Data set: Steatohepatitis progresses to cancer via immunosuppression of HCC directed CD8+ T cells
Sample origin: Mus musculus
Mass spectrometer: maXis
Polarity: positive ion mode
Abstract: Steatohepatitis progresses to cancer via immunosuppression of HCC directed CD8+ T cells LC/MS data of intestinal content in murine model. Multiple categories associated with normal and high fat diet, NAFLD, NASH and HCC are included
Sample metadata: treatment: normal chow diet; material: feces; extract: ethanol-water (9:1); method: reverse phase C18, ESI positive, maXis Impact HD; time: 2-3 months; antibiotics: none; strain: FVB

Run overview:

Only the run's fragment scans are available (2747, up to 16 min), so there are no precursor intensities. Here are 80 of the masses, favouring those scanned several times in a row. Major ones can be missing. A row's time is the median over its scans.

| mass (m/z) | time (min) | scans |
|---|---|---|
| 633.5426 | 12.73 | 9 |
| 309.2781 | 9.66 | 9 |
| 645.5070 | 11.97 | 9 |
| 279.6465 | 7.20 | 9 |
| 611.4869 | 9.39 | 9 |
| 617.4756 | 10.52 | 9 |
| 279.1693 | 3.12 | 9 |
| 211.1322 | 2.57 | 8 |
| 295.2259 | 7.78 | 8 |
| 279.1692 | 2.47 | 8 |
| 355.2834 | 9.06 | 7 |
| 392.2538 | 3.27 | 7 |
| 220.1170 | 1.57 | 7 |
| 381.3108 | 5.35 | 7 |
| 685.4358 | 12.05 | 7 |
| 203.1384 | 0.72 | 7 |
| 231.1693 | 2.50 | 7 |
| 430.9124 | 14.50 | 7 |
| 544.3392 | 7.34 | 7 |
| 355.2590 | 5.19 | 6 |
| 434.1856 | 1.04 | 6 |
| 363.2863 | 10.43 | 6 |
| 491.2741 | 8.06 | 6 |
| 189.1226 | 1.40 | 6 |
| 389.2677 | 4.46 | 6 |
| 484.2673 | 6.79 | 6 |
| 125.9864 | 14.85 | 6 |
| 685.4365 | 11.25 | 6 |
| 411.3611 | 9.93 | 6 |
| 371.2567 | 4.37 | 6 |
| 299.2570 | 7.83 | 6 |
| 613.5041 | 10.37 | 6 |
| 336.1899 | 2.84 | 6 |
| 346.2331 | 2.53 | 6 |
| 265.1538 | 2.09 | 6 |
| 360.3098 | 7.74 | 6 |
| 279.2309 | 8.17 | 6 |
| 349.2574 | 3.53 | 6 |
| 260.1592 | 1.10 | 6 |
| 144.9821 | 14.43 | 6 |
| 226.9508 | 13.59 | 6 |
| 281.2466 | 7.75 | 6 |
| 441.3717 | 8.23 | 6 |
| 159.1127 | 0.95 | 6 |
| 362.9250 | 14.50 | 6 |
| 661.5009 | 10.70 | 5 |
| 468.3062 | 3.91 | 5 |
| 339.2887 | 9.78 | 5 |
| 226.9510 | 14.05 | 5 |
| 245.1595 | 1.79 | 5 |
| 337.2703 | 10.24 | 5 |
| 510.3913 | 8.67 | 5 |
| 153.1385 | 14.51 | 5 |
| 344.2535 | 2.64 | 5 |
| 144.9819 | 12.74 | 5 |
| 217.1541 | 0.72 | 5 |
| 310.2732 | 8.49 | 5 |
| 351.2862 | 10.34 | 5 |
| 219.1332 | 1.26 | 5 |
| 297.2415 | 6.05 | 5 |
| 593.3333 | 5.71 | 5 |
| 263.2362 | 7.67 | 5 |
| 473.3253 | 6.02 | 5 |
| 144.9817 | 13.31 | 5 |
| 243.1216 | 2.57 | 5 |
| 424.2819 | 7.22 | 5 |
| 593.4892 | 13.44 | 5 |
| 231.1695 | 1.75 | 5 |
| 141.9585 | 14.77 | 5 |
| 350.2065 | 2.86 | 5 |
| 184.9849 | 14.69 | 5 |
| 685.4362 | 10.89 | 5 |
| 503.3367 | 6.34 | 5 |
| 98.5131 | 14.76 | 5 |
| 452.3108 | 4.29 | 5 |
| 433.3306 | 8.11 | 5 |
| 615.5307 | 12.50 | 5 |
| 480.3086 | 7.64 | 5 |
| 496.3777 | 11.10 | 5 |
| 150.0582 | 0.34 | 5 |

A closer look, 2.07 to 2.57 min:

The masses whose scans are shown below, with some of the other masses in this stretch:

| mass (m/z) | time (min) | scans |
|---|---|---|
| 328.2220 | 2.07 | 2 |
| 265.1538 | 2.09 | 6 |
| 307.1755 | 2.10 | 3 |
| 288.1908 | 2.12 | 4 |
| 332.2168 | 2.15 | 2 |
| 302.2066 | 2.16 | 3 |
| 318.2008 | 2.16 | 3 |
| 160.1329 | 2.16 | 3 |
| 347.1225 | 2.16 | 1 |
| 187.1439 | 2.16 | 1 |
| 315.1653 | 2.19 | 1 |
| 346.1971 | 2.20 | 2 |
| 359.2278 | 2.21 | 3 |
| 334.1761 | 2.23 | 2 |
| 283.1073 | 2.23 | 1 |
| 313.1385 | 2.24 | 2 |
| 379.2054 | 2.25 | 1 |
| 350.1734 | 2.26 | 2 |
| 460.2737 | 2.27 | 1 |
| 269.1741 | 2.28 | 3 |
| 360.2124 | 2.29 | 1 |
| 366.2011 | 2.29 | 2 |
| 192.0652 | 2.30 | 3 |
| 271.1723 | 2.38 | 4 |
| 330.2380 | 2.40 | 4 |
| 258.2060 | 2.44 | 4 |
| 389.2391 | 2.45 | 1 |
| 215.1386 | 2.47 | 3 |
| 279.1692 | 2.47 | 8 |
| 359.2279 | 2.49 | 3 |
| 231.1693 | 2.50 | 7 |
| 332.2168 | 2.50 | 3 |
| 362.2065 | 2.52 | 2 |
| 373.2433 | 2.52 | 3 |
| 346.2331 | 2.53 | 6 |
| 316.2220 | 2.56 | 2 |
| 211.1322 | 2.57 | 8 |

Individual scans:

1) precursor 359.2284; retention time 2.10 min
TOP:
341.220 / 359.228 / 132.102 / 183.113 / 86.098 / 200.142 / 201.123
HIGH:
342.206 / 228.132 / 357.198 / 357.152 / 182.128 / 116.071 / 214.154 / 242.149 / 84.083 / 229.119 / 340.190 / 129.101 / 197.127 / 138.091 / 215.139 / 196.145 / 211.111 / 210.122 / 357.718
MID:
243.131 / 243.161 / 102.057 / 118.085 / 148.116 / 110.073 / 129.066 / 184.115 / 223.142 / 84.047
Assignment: Ion formula C16H31N4O5+; adduct and structure open. This scan alone may not settle the call.

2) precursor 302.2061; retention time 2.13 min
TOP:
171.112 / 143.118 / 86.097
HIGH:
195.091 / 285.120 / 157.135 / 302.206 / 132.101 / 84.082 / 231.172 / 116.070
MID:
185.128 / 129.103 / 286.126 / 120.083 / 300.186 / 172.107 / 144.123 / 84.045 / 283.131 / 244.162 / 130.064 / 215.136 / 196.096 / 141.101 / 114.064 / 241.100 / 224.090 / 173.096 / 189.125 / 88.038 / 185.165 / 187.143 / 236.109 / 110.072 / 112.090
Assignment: Likely formula C14H27N3O4 ([M+H]+, ion C14H28N3O4+). This scan alone may not settle the call.
Chance of each structure for C14H27N3O4 [M+H]+: 0.16 Ala-Leu-Val, CC(C)CC(NC(=O)C(C)N)C(=O)NC(C(=O)O)C(C)C; 0.08 Ala-Ile-Val, CCC(C)C(NC(=O)C(C)N)C(=O)NC(C(=O)O)C(C)C; 0.03 Ala-Val-Leu, CC(C)CC(NC(=O)C(NC(=O)C(C)N)C(C)C)C(=O)O; 0.73 none of these

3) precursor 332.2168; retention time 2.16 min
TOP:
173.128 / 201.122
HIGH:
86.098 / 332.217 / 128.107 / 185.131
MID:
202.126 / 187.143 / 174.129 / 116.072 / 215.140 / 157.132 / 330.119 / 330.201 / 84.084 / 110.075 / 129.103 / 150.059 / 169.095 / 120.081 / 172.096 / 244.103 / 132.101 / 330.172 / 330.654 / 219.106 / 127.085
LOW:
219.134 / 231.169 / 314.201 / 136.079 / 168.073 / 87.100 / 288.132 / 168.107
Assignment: Ion formula C15H30N3O5+; adduct and structure open. This scan alone may not settle the call.

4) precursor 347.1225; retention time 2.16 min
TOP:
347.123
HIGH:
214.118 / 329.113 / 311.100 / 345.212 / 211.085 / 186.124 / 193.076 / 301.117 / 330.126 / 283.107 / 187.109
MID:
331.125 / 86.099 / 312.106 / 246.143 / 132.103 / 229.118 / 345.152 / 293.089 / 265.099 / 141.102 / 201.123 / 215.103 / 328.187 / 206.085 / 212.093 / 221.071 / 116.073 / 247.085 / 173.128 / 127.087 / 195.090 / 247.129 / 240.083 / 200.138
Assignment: Ion formula C17H19N2O6+; adduct and structure open. This scan alone may not settle the call.

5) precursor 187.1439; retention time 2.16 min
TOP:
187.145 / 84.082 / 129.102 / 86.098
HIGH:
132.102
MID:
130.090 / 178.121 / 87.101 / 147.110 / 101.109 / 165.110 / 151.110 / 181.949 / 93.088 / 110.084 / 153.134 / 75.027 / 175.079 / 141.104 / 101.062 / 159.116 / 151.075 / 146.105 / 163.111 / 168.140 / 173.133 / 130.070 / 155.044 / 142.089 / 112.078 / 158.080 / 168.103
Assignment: Ion formula C9H19N2O2+; adduct and structure open. This scan alone may not settle the call.

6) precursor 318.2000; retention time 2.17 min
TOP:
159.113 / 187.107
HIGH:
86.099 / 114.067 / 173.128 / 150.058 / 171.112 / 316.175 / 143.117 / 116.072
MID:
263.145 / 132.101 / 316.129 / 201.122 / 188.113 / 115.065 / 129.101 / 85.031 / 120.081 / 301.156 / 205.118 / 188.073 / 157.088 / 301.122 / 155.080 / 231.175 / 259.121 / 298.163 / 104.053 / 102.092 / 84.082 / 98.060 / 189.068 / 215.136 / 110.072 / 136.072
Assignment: Low-mass fragments fit 120.081 C8H10N+, 102.092 C5H12NO+.

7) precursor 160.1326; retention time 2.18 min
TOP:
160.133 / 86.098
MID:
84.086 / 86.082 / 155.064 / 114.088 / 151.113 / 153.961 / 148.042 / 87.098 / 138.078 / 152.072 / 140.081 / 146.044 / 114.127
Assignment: Ion formula C8H18NO2+; adduct and structure open. Some main peaks are unassigned, so the spectrum may be mixed.

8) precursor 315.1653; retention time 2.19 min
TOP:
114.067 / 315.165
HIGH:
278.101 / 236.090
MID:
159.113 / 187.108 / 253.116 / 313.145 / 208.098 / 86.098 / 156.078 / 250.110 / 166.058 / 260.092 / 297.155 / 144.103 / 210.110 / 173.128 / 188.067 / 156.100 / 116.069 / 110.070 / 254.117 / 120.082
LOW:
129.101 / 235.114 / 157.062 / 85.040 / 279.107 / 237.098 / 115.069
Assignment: Formula candidates: C13H23N4O5+, score 0.71. If right, neutral C13H22N4O5, [M+H]+.

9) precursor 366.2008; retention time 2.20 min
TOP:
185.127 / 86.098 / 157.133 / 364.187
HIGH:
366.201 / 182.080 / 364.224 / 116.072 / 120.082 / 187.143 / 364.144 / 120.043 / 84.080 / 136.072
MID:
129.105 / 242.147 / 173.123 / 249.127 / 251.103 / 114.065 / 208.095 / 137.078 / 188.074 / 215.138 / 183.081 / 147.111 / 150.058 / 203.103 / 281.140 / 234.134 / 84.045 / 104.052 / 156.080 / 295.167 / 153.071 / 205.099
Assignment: Ion formula probably C18H28N3O5+.

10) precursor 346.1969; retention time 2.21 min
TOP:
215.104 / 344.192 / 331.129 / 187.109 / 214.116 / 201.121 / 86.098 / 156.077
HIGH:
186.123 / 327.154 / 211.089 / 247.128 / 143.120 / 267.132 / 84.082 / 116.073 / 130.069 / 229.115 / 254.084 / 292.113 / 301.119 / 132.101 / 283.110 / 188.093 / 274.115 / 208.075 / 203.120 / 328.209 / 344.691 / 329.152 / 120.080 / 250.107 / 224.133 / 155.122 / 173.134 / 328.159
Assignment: Ion formula probably C15H28N3O6+.

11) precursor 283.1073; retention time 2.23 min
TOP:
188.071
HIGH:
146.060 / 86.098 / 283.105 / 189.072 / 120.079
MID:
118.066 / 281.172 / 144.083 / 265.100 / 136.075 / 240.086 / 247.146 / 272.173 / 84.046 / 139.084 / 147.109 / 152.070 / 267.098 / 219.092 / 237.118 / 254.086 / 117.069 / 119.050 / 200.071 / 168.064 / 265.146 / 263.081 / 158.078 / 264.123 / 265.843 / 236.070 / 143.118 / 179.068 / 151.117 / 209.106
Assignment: Likely formula C16H14N2O3 ([M+H]+, ion C16H15N2O3+).

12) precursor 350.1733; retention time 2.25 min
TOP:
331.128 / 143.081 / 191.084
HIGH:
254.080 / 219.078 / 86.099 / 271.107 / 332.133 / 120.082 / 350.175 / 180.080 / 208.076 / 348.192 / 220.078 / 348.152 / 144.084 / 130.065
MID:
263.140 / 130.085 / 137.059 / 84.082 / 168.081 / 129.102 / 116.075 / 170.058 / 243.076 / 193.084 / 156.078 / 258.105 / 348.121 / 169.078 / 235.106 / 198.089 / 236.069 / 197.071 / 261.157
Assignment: Ion formula C14H28N3O5S+; adduct and structure open. This scan alone may not settle the call.

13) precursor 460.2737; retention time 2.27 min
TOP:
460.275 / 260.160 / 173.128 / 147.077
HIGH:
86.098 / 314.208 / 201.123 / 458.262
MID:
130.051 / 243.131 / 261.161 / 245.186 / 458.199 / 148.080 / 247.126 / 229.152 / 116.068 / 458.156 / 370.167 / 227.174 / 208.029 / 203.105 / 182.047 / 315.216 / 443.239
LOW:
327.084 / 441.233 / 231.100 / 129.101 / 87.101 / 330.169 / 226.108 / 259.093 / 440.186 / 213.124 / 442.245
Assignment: Likely formula C20H37N5O7 ([M+H]+, ion C20H38N5O7+).

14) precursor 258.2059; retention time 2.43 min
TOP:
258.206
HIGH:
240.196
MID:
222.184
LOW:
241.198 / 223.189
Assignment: Likely formula C14H27NO3 ([M+H]+, ion C14H28NO3+).
Chance of each structure for C14H27NO3 [M+H]+: 0.21 CC1NC(CCCCCCCC(=O)O)CCC1O; 0.79 none of these

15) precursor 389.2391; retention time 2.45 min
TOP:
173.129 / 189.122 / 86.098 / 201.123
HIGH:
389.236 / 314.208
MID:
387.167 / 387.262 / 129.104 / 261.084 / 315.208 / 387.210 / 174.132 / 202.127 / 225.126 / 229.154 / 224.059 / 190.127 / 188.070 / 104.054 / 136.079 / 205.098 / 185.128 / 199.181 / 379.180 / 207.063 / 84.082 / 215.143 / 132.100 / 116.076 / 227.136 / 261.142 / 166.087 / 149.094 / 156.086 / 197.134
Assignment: Likely formula C17H32N4O6 ([M+H]+, ion C17H33N4O6+). Class: Polypeptides.

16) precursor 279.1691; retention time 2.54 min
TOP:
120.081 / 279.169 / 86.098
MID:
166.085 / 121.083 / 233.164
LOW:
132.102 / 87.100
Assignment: Ion formula C15H23N2O3+; adduct and structure open. Class: Carboxylic acids and derivatives.

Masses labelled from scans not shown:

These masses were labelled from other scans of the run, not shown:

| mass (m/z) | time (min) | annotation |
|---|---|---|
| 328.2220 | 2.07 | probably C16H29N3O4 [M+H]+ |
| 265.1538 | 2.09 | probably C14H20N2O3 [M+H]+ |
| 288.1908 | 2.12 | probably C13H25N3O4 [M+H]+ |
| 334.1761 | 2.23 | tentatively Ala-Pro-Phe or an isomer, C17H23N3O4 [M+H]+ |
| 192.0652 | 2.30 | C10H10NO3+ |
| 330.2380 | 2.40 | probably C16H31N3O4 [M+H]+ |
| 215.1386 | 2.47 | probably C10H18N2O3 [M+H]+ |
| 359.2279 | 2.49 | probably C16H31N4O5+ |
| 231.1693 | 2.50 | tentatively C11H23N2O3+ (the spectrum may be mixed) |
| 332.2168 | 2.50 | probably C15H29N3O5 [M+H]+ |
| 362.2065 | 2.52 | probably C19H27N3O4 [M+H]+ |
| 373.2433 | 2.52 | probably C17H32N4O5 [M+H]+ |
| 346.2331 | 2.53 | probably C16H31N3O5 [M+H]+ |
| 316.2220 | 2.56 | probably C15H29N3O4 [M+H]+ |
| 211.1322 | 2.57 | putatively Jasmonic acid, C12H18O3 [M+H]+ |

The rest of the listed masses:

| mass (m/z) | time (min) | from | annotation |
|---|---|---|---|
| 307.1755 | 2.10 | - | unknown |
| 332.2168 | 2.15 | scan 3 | probably C15H30N3O5+ |
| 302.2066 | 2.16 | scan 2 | probably C14H27N3O4 [M+H]+ |
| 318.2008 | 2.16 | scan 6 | unknown |
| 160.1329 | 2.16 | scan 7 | probably C8H18NO2+ (the spectrum may be mixed) |
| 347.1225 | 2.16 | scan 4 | probably C17H19N2O6+ |
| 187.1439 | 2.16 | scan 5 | probably C9H19N2O2+ |
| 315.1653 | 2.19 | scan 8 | unknown |
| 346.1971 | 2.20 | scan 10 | tentatively C15H28N3O6+ |
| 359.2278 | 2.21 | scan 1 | probably C16H31N4O5+ |
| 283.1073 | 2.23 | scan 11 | probably C16H14N2O3 [M+H]+ |
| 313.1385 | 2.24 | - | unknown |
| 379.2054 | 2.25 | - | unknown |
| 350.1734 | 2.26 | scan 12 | probably C14H28N3O5S+ |
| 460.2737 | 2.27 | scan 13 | probably C20H37N5O7 [M+H]+ |
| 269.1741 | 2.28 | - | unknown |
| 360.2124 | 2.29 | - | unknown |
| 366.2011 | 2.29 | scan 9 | tentatively C18H28N3O5+ |
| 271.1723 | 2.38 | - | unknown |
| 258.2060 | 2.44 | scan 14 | probably C14H27NO3 [M+H]+ |
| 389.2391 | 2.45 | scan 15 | probably C17H32N4O6 [M+H]+ |
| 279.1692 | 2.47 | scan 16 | C15H23N2O3+ |